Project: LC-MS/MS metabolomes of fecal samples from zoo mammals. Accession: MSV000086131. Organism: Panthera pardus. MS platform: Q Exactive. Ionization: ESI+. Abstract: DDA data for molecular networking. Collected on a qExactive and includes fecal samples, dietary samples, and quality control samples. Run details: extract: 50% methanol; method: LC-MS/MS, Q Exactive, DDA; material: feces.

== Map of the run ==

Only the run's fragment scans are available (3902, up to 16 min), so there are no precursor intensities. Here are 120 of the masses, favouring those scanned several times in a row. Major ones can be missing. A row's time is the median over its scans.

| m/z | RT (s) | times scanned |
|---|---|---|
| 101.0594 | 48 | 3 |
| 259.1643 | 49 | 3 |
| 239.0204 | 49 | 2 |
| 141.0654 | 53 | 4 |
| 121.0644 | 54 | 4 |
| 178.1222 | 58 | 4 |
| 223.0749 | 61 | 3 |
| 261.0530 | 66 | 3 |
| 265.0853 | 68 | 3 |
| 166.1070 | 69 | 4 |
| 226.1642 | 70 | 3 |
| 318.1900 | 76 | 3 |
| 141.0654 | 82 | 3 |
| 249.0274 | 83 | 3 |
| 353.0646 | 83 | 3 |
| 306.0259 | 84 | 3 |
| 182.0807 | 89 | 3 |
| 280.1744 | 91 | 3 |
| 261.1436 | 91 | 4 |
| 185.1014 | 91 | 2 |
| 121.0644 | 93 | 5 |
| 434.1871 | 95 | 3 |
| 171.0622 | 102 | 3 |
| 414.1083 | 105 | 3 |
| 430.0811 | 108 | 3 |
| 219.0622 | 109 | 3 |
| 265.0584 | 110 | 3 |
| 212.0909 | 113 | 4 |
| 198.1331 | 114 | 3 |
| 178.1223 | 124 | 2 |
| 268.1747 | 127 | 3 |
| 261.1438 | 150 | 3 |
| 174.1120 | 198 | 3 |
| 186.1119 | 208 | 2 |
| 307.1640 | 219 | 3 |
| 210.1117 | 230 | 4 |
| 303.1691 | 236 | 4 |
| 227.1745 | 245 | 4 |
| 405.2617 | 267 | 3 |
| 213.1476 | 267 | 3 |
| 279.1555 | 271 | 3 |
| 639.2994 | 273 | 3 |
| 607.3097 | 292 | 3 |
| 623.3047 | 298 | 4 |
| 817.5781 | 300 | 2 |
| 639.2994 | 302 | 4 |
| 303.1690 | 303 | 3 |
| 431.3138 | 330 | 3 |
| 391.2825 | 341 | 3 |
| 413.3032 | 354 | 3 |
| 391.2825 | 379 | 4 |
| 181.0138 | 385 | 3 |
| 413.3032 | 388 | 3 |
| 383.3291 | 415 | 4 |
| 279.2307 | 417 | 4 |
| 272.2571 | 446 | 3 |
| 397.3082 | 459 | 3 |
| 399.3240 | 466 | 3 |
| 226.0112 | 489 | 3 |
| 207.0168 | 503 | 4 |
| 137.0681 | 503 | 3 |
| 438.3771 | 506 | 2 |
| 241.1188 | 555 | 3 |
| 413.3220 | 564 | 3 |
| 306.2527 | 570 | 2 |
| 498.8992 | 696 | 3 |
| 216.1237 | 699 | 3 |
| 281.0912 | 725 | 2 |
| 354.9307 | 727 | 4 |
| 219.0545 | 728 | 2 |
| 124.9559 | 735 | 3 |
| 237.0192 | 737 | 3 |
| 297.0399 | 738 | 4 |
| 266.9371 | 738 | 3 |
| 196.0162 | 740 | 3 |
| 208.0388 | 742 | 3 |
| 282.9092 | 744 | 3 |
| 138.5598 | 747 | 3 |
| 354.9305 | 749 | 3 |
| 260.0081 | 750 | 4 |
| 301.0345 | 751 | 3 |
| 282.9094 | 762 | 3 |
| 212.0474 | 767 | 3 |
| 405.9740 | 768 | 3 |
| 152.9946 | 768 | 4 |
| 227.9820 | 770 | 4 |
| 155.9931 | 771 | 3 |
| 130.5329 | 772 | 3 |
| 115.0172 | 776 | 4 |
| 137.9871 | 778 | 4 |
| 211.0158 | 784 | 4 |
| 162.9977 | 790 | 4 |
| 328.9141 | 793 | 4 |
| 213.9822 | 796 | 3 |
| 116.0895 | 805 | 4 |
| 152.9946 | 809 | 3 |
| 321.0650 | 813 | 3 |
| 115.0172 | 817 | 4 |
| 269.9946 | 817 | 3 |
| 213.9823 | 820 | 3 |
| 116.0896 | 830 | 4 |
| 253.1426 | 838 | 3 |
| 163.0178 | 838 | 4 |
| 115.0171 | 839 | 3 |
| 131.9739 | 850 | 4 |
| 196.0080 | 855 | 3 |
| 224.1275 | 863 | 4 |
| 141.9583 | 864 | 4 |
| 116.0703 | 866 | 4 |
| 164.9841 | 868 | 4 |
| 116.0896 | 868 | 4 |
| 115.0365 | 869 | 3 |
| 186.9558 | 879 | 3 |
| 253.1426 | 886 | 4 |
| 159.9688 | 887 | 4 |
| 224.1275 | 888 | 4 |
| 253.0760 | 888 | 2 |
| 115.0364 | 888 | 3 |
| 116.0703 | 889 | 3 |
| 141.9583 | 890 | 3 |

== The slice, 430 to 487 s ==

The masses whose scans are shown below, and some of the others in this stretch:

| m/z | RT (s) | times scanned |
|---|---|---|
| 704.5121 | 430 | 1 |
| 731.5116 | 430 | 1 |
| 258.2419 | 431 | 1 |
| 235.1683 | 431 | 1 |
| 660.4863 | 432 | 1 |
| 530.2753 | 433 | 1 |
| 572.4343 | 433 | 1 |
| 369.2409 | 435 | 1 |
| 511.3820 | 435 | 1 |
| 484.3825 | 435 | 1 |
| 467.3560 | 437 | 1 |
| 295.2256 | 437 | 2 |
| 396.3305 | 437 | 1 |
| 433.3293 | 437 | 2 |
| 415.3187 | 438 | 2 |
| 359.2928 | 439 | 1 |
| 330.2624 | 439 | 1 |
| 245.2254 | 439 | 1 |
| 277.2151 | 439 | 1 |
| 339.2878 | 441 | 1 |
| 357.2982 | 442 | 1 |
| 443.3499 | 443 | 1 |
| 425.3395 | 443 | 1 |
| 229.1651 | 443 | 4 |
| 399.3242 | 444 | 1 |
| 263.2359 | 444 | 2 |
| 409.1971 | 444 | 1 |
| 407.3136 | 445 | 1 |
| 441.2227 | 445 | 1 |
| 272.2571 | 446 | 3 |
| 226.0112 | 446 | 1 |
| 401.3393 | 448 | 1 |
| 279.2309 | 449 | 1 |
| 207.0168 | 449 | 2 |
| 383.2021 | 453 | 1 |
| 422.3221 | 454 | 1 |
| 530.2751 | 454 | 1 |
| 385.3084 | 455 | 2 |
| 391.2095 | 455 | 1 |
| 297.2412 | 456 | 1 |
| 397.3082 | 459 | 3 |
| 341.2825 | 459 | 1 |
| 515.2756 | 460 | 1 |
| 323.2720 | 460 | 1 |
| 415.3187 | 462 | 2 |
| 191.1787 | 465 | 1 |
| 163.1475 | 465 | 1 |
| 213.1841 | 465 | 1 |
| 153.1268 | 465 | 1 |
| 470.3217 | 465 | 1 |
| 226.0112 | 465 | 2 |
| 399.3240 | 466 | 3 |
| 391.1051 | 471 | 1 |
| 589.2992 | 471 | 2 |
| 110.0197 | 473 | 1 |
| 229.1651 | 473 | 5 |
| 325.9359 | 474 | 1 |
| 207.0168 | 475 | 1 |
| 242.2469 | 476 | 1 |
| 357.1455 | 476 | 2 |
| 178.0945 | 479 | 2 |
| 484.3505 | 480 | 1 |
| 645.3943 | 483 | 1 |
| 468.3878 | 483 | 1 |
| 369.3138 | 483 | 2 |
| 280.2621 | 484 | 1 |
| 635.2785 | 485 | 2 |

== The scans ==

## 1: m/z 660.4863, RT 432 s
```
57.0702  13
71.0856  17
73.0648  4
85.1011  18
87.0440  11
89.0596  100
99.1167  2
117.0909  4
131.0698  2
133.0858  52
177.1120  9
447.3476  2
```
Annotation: [M+NH4]+ of C32H66O12; a weak lead is CCCCCCCCCCOCCOCCOCCOCCOCCOCCOCCOCCOCCOCCOCCO or something close to it. Class: Organooxygen compounds.
Fragment ions:
57.0702 C4H9+
71.0856 C5H11+
73.0648 C4H9O+
85.1011 C6H13+
87.0440 C4H7O2+
89.0596 C4H9O2+
117.0909 C6H13O2+
133.0858 C6H13O3+
177.1120 C8H17O4+

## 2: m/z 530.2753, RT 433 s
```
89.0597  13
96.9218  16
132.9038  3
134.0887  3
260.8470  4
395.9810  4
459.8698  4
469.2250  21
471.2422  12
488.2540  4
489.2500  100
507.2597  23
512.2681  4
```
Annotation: Fragments with one fitting formula: 89.0597 C4H9O2+. Formula candidates: C26H44NO8S+, score 0.27. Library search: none.

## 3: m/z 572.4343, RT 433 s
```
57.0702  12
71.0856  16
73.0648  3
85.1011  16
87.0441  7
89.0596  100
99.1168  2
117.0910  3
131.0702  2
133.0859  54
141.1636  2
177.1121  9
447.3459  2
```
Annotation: [M+NH4]+ of C28H58O10; a weak lead is CCCCCCCCCCOCCOCCOCCOCCOCCOCCOCCOCCOCCO or something close to it. Class: Organooxygen compounds.
Fragment ions:
57.0702 C4H9+
71.0856 C5H11+
85.1011 C6H13+
87.0441 C4H7O2+
89.0596 C4H9O2+
133.0859 C6H13O3+
177.1121 C8H17O4+

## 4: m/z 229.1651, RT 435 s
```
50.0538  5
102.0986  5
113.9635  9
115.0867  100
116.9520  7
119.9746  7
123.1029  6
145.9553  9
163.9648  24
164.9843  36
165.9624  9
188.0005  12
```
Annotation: Composition C10H21N4O2+; not identified further.
Fragment ions:
115.0867 C5H11N2O+ (C5H10N2O lost)

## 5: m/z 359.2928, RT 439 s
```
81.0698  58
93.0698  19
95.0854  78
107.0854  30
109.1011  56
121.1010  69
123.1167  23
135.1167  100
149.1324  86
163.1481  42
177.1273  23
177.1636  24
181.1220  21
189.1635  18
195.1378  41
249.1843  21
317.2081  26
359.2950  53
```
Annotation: Lithocholic acid, C24H40O3, [M+H-H2O]+, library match (level 2). SMILES CC(CCC(=O)O)C1CCC2C3CCC4CC(O)CCC4(C)C3CCC12C. Class: Lipids and lipid-like molecules > Steroids and steroid derivatives.
Fragment ions:
81.0698 C6H9+
93.0698 C7H9+
95.0854 C7H11+
107.0854 C8H11+
109.1011 C8H13+
121.1010 C9H13+
123.1167 C9H15+
135.1167 C10H15+
149.1324 C11H17+
163.1481 C12H19+ (C12H20O2 lost)
177.1273 C12H17O+ (C12H22O lost)
177.1636 C13H21+ (C11H18O2 lost)
181.1220 C11H17O2+ (C13H22 lost)
189.1635 C14H21+ (C10H18O2 lost)
195.1378 C12H19O2+ (C12H20 lost)
249.1843 C16H25O2+ (C8H14 lost)
359.2950 C24H39O2+ precursor

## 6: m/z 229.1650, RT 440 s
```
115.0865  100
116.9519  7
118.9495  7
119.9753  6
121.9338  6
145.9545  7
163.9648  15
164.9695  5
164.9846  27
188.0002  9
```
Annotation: Composition C10H21N4O2+; not identified further.
Fragment ions:
115.0865 C5H11N2O+ (C5H10N2O lost)

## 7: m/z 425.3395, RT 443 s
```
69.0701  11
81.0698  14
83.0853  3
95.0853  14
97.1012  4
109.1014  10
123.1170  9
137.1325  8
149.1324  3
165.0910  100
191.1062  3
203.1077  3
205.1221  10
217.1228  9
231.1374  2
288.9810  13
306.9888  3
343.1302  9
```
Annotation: [M+H]+ of C29H44O2; best candidate, uncertain: alpha-Tocotrienol, CC(C)=CCCC(C)=CCCC(C)=CCCC1(C)CCc2c(C)c(O)c(C)c(C)c2O1. Class: Prenol lipids.
Ranked candidates for C29H44O2 [M+H]+:
0.64 alpha-Tocotrienol, CC(C)=CCCC(C)=CCCC(C)=CCCC1(C)CCc2c(C)c(O)c(C)c(C)c2O1
0.03 C=CC(=C(C)CCC=C(C)CCCC(C)C)C1(C)CCc2c(C)c(O)c(C)c(C)c2O1
0.33 other
Fragment ions:
69.0701 C5H9+
81.0698 C6H9+
95.0853 C7H11+
109.1014 C8H13+
123.1170 C9H15+
137.1325 C10H17+
165.0910 C10H13O2+
205.1221 C13H17O2+
217.1228 C14H17O2+

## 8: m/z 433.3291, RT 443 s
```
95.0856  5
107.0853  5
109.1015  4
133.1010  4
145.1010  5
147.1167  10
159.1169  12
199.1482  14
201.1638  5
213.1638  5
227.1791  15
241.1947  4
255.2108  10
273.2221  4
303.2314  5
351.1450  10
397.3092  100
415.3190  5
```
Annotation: Composition C27H45O4+; not identified further. Class: Steroids and steroid derivatives.
Fragment ions:
95.0856 C7H11+
107.0853 C8H11+
145.1010 C11H13+
147.1167 C11H15+
159.1169 C12H15+
199.1482 C15H19+
201.1638 C15H21+
213.1638 C16H21+
227.1791 C17H23+
241.1947 C18H25+ (C9H20O4 lost)
255.2108 C19H27+ (C8H18O4 lost)
303.2314 C20H31O2+ (C7H14O2 lost)
397.3092 C27H41O2+ (2 H2O lost)
415.3190 C27H43O3+ (H2O lost)

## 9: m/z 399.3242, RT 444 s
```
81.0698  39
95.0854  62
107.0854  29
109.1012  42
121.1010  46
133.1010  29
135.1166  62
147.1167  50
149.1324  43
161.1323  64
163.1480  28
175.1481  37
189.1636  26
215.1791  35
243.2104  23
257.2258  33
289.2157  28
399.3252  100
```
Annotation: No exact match. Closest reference: ChenoDeoxyCholic acid, CC(CCC(=O)O)C1CCC2C3C(O)CC4CC(O)CCC4(C)C3CCC12C ([M+H-2H2O]+ 357.2788), shifted by +42.0470 (+C3H6). That gives C27H43O2+.
Fragment ions:
81.0698 C6H9+
95.0854 C7H11+
107.0854 C8H11+
109.1012 C8H13+
121.1010 C9H13+
133.1010 C10H13+
135.1166 C10H15+
147.1167 C11H15+
149.1324 C11H17+
161.1323 C12H17+
163.1480 C12H19+
175.1481 C13H19+
189.1636 C14H21+
215.1791 C16H23+ (C11H20O2 lost)
243.2104 C18H27+ (C9H16O2 lost)
257.2258 C19H29+ (C8H14O2 lost)
289.2157 C19H29O2+ (C8H14 lost)
399.3252 C27H43O2+ precursor

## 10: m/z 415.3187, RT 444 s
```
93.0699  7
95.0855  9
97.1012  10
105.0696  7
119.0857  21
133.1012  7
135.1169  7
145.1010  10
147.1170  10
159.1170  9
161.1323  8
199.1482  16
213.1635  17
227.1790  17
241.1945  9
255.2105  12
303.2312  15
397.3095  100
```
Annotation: Composition C27H43O3+; not identified further. Class: Steroids and steroid derivatives.
Fragment ions:
93.0699 C7H9+
95.0855 C7H11+
97.1012 C7H13+
105.0696 C8H9+
119.0857 C9H11+
133.1012 C10H13+
135.1169 C10H15+
145.1010 C11H13+
147.1170 C11H15+
159.1170 C12H15+
161.1323 C12H17+
199.1482 C15H19+
213.1635 C16H21+
227.1790 C17H23+ (C10H20O3 lost)
241.1945 C18H25+ (C9H18O3 lost)
255.2105 C19H27+ (C8H16O3 lost)
303.2312 C20H31O2+ (C7H12O lost)
397.3095 C27H41O2+ (H2O lost)

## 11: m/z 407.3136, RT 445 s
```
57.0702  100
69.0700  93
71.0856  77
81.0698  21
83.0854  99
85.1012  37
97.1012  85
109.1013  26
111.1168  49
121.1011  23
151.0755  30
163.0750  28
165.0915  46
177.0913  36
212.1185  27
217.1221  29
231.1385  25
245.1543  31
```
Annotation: Best ion formula, uncertain: C25H43O4+.
Fragment ions:
57.0702 C4H9+
69.0700 C5H9+
71.0856 C5H11+
81.0698 C6H9+
83.0854 C6H11+
85.1012 C6H13+
97.1012 C7H13+
109.1013 C8H13+
111.1168 C8H15+
121.1011 C9H13+
151.0755 C9H11O2+
163.0750 C10H11O2+
165.0915 C10H13O2+
177.0913 C11H13O2+
212.1185 C15H16O+•
217.1221 C14H17O2+

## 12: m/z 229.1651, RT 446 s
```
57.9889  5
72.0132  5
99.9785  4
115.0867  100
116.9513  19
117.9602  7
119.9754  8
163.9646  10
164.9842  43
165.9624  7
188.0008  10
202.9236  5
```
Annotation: Composition C10H21N4O2+; not identified further.
Fragment ions:
115.0867 C5H11N2O+ (C5H10N2O lost)

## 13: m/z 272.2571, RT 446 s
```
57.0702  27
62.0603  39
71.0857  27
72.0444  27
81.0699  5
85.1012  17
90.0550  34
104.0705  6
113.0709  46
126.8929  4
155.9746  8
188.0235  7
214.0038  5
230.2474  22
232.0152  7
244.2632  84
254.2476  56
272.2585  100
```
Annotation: Lipid: NAE 14:0 (C16H33NO2, [M+H]+).
Fragment ions:
57.0702 C4H9+
62.0603 C2H8NO+
71.0857 C5H11+
72.0444 C3H6NO+
81.0699 C6H9+
85.1012 C6H13+ (C10H21NO2 lost)
90.0550 C3H8NO2+ (C13H26 lost)
104.0705 C4H10NO2+ (C12H24 lost)
230.2474 C14H32NO+ (C2H2O lost)
244.2632 C15H34NO+ (CO lost)
254.2476 C16H32NO+ (H2O lost)
272.2585 C16H34NO2+ precursor

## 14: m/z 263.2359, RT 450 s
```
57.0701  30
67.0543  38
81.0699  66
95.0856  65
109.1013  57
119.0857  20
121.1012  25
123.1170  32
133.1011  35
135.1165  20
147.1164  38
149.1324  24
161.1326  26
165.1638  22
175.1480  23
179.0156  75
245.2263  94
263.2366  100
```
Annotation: Composition C18H31O+; not identified further.
Fragment ions:
57.0701 C4H9+
67.0543 C5H7+ (C13H24O lost)
81.0699 C6H9+ (C12H22O lost)
95.0856 C7H11+ (C11H20O lost)
109.1013 C8H13+ (C10H18O lost)
119.0857 C9H11+ (C9H20O lost)
121.1012 C9H13+ (C9H18O lost)
123.1170 C9H15+ (C9H16O lost)
133.1011 C10H13+ (C8H18O lost)
135.1165 C10H15+ (C8H16O lost)
147.1164 C11H15+ (C7H16O lost)
149.1324 C11H17+ (C7H14O lost)
161.1326 C12H17+ (C6H14O lost)
165.1638 C12H21+ (C6H10O lost)
175.1480 C13H19+ (C5H12O lost)
245.2263 C18H29+ (H2O lost)
263.2366 C18H31O+ precursor

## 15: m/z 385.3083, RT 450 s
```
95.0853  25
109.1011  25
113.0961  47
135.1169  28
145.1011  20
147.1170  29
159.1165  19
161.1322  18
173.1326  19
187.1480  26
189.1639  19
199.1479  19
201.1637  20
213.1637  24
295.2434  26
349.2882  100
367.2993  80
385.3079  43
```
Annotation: Composition C26H41O2+; not identified further. Class: Steroids and steroid derivatives.
Fragment ions:
95.0853 C7H11+
109.1011 C8H13+
113.0961 C7H13O+
135.1169 C10H15+
145.1011 C11H13+
147.1170 C11H15+
159.1165 C12H15+
161.1322 C12H17+
173.1326 C13H17+
187.1480 C14H19+ (C12H22O2 lost)
189.1639 C14H21+ (C12H20O2 lost)
199.1479 C15H19+ (C11H22O2 lost)
201.1637 C15H21+ (C11H20O2 lost)
213.1637 C16H21+ (C10H20O2 lost)
349.2882 C26H37+ (2 H2O lost)
367.2993 C26H39O+ (H2O lost)
385.3079 C26H41O2+ precursor

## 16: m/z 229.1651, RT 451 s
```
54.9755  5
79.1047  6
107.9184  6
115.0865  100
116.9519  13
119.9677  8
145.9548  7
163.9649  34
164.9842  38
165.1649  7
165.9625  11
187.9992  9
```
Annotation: Composition C10H21N4O2+; not identified further.
Fragment ions:
115.0865 C5H11N2O+ (C5H10N2O lost)

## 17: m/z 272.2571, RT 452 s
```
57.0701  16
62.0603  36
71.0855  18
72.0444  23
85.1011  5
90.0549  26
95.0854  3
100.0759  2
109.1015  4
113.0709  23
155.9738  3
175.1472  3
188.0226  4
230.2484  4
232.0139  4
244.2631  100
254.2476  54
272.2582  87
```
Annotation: Ion C16H34NO2+, likely [M+H]+ of C16H33NO2; structure open.
Fragment ions:
57.0701 C4H9+
62.0603 C2H8NO+
71.0855 C5H11+
72.0444 C3H6NO+
85.1011 C6H13+ (C10H21NO2 lost)
90.0549 C3H8NO2+ (C13H26 lost)
109.1015 C8H13+
230.2484 C14H32NO+ (C2H2O lost)
244.2631 C15H34NO+ (CO lost)
254.2476 C16H32NO+ (H2O lost)
272.2582 C16H34NO2+ precursor

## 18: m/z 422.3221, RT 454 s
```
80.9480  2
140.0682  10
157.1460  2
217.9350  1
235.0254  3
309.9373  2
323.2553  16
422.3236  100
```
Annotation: Best ion formula, uncertain: C23H45NNaO4+.
Ranked candidates for C23H45NO4 [M+Na]+:
0.09 5-[(4,4-dimethyl-1,3-oxazolidin-3-yl)oxy]octadecanoic acid, CCCCCCCCCCCCCC(CCCC(=O)O)ON1COCC1(C)C
0.03 (2,2-diheptyl-1,3-dioxolan-4-yl)methyl N-butylcarbamate, CCCCCCCC1(CCCCCCC)OCC(COC(=O)NCCCC)O1
0.88 other
Fragment ions:
140.0682 C5H11NNaO2+
323.2553 C18H36NaO3+ (C5H9NO lost)
422.3236 C23H45NNaO4+ precursor

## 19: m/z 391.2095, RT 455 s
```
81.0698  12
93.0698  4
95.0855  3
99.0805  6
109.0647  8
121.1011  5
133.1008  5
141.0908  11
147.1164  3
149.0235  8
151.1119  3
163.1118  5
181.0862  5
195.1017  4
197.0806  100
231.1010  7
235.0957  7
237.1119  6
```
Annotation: Best ion formula, uncertain: C22H31O6+.
Fragment ions:
81.0698 C6H9+
93.0698 C7H9+
99.0805 C6H11O+
109.0647 C7H9O+
121.1011 C9H13+
133.1008 C10H13+
141.0908 C8H13O2+
149.0235 C8H5O3+
163.1118 C11H15O+
181.0862 C10H13O3+
195.1017 C11H15O3+ (C11H16O3 lost)
197.0806 C10H13O4+ (C12H18O2 lost)
231.1010 C14H15O3+ (C8H16O3 lost)
235.0957 C13H15O4+ (C9H16O2 lost)
237.1119 C13H17O4+ (C9H14O2 lost)

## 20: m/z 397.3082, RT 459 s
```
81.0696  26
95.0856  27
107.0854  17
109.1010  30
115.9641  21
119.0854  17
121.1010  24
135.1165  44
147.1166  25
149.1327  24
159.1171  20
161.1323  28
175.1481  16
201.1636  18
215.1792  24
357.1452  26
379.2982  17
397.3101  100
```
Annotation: Composition C27H41O2+; not identified further. Class: Steroids and steroid derivatives.
Fragment ions:
81.0696 C6H9+
95.0856 C7H11+
107.0854 C8H11+
109.1010 C8H13+
119.0854 C9H11+
121.1010 C9H13+
135.1165 C10H15+
147.1166 C11H15+
149.1327 C11H17+
159.1171 C12H15+
161.1323 C12H17+
175.1481 C13H19+
201.1636 C15H21+ (C12H20O2 lost)
215.1792 C16H23+ (C11H18O2 lost)
379.2982 C27H39O+ (H2O lost)
397.3101 C27H41O2+ precursor

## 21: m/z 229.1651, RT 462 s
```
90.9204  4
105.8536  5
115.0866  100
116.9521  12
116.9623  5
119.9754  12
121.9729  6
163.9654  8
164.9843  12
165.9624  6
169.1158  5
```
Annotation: Composition C10H21N4O2+; not identified further.
Fragment ions:
115.0866 C5H11N2O+ (C5H10N2O lost)

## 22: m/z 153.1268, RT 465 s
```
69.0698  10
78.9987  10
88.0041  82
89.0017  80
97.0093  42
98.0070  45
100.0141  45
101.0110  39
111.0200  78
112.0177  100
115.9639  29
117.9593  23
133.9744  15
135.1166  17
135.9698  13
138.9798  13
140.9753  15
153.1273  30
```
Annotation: Best ion formula, uncertain: C10H17O+. Some main peaks are unassigned, so the spectrum may be mixed.

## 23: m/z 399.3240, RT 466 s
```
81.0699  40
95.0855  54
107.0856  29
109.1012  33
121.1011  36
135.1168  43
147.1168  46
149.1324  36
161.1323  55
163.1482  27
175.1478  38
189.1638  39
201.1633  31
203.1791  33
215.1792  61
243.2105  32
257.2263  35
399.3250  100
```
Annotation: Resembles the [M+H-2H2O]+ spectrum of ChenoDeoxyCholic acid (CC(CCC(=O)O)C1CCC2C3C(O)CC4CC(O)CCC4(C)C3CCC12C, m/z 357.2788); the precursor differs by +C3H6. That gives C27H43O2+.
Fragment ions:
81.0699 C6H9+
95.0855 C7H11+
107.0856 C8H11+
109.1012 C8H13+
121.1011 C9H13+
135.1168 C10H15+
147.1168 C11H15+
149.1324 C11H17+
161.1323 C12H17+
163.1482 C12H19+
175.1478 C13H19+
189.1638 C14H21+
201.1633 C15H21+ (C12H22O2 lost)
203.1791 C15H23+ (C12H20O2 lost)
215.1792 C16H23+ (C11H20O2 lost)
243.2105 C18H27+ (C9H16O2 lost)
257.2263 C19H29+ (C8H14O2 lost)
399.3250 C27H43O2+ precursor

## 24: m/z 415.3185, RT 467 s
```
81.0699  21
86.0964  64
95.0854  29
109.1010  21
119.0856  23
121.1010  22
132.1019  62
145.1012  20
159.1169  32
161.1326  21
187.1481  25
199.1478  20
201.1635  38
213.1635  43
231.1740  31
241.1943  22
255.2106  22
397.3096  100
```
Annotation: Mass differences fit H2O to 397.3096. Fragments with one fitting formula: 161.1326 C12H17+, 159.1169 C12H15+, 145.1012 C11H13+, 132.1019 C6H14NO2+, 121.1010 C9H13+, 119.0856 C9H11+, 109.1010 C8H13+, 95.0854 C7H11+, 86.0964 C5H12N+, 81.0699 C6H9+. Possible markers: 86.0964 (leucine or isoleucine immonium). No confident formula. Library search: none.

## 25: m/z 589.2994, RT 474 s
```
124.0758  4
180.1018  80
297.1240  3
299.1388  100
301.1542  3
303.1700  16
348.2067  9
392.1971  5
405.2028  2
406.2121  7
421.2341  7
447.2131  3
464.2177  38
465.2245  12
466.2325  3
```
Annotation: [M+H]+ of C33H40N4O6; a weak lead is C=CC1=C(C)C(Cc2[nH]c(Cc3[nH]c(C=C4NC(=O)C(C)=C4CC)c(C)c3CCC(=O)O)c(CCC(=O)O)c2C)NC1=O or something close to it. Class: Tetrapyrroles and derivatives.
Fragment ions:
124.0758 C7H10NO+
180.1018 C10H14NO2+
299.1388 C17H19N2O3+
303.1700 C17H23N2O3+
348.2067 C22H26N3O+
392.1971 C23H26N3O3+ (C10H15NO3 lost)
406.2121 C24H28N3O3+ (C9H13NO3 lost)
421.2341 C22H33N2O6+ (C11H8N2 lost)
464.2177 C26H30N3O5+ (C7H11NO lost)
465.2245 C26H31N3O5+•

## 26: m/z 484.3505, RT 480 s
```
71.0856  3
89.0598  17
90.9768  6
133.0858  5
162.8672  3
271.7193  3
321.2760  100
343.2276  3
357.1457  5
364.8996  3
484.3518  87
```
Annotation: Fragments with one fitting formula: 89.0598 C4H9O2+. Possible markers: 89.0598 (polyethylene glycol unit). Formula candidates: C29H46N3O3+, score 0.08. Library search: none.

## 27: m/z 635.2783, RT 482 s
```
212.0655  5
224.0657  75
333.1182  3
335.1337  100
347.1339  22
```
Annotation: Formula candidates: C27H49NaO13P+, score 0.14. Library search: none.

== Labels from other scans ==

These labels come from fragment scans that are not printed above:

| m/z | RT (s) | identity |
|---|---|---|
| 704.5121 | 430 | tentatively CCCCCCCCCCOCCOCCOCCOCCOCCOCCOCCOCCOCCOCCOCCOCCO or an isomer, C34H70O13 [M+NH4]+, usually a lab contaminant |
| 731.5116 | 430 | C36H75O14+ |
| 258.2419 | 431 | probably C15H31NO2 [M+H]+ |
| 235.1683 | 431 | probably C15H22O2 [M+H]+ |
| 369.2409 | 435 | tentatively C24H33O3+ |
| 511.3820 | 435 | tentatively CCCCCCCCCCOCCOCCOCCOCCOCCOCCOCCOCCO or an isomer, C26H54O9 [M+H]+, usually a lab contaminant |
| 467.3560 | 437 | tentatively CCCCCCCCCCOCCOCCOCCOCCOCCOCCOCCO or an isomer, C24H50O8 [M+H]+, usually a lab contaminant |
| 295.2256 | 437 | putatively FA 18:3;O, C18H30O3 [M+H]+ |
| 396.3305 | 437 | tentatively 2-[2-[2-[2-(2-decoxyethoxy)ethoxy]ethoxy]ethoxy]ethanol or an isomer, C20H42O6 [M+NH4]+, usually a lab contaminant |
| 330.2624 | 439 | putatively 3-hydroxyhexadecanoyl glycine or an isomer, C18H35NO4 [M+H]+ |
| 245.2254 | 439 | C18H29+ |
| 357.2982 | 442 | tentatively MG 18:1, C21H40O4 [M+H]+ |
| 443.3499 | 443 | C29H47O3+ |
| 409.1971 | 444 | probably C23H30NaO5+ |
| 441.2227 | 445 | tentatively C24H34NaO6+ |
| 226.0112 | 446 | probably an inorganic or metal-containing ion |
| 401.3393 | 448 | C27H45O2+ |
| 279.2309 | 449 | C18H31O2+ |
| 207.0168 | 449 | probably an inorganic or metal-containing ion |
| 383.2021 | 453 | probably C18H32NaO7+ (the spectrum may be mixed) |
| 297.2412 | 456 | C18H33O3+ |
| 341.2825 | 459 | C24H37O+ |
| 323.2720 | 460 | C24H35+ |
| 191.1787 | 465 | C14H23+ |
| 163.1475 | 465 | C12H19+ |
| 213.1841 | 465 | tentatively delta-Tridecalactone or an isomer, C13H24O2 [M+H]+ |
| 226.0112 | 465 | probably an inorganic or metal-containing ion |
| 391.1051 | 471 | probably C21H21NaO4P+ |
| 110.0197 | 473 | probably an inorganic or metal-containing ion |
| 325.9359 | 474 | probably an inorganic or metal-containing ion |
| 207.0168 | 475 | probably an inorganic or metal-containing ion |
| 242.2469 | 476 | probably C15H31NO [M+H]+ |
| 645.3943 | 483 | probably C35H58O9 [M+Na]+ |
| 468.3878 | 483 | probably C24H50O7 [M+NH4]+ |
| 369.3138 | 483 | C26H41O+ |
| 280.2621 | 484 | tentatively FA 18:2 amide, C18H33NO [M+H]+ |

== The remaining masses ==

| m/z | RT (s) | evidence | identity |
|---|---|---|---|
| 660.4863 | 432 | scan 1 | tentatively CCCCCCCCCCOCCOCCOCCOCCOCCOCCOCCOCCOCCOCCOCCO or an isomer, C32H66O12 [M+NH4]+, usually a lab contaminant |
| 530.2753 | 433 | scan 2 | not assigned |
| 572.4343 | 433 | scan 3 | tentatively CCCCCCCCCCOCCOCCOCCOCCOCCOCCOCCOCCOCCO or an isomer, C28H58O10 [M+NH4]+, usually a lab contaminant |
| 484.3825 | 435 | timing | probably [M+NH4]+ of the molecule that gives 467.3560 (tentatively CCCCCCCCCCOCCOCCOCCOCCOCCOCCOCCO or an isomer), usually a lab contaminant |
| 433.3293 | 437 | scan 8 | C27H45O4+ |
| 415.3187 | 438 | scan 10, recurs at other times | C27H43O3+ (perhaps background, or a peak's tail) |
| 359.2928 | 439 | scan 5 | putatively Lithocholic acid, C24H40O3 [M+H-H2O]+ |
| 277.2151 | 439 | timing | probably [M+H-H2O]+ of the molecule that gives 295.2256 (putatively FA 18:3;O) |
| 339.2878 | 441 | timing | probably [M+H-H2O]+ of the molecule that gives 357.2982 (tentatively MG 18:1) |
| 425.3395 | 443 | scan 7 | tentatively alpha-Tocotrienol, C29H44O2 [M+H]+ |
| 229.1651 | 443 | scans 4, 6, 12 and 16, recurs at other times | C10H21N4O2+ (perhaps background, or a peak's tail) |
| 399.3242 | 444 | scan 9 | C27H43O2+ |
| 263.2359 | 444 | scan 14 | C18H31O+ |
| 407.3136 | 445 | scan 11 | tentatively C25H43O4+ |
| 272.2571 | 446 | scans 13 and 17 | NAE 14:0, C16H33NO2 [M+H]+ |
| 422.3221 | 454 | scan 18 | tentatively C23H45NNaO4+ |
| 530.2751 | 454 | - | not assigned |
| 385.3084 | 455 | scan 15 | C26H41O2+ |
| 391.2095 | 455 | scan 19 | tentatively C22H31O6+ |
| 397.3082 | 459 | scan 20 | C27H41O2+ |
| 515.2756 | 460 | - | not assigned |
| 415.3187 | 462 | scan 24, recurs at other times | not assigned (perhaps background, or a peak's tail) |
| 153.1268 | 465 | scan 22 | tentatively C10H17O+ (the spectrum may be mixed) |
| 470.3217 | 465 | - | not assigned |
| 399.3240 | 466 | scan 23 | C27H43O2+ |
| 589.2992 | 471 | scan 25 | tentatively C=CC1=C(C)C(Cc2[nH]c(Cc3[nH]c(C=C4NC(=O)C(C)=C4CC)c(C)c3CCC(=O)O)c(CCC(=O)O)c2C)NC1=O or an isomer, C33H40N4O6 [M+H]+ |
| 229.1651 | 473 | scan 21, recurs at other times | C10H21N4O2+ (perhaps background, or a peak's tail) |
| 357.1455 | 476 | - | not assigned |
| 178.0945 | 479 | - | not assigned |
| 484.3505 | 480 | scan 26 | not assigned |
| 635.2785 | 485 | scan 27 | not assigned |

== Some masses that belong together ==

- At 437 s, 2 masses probably come from one molecule, tentatively CCCCCCCCCCOCCOCCOCCOCCOCCOCCOCCO or an isomer (C24H50O8), usually a lab contaminant: 467.3560 [M+H]+ and 484.3825 [M+NH4]+.
- At 437 s, 2 masses probably come from one molecule, putatively FA 18:3;O (C18H30O3): 295.2256 [M+H]+ and 277.2151 [M+H-H2O]+.
- At 442 s, 2 masses probably come from one molecule, tentatively MG 18:1 (C21H40O4): 357.2982 [M+H]+ and 339.2878 [M+H-H2O]+.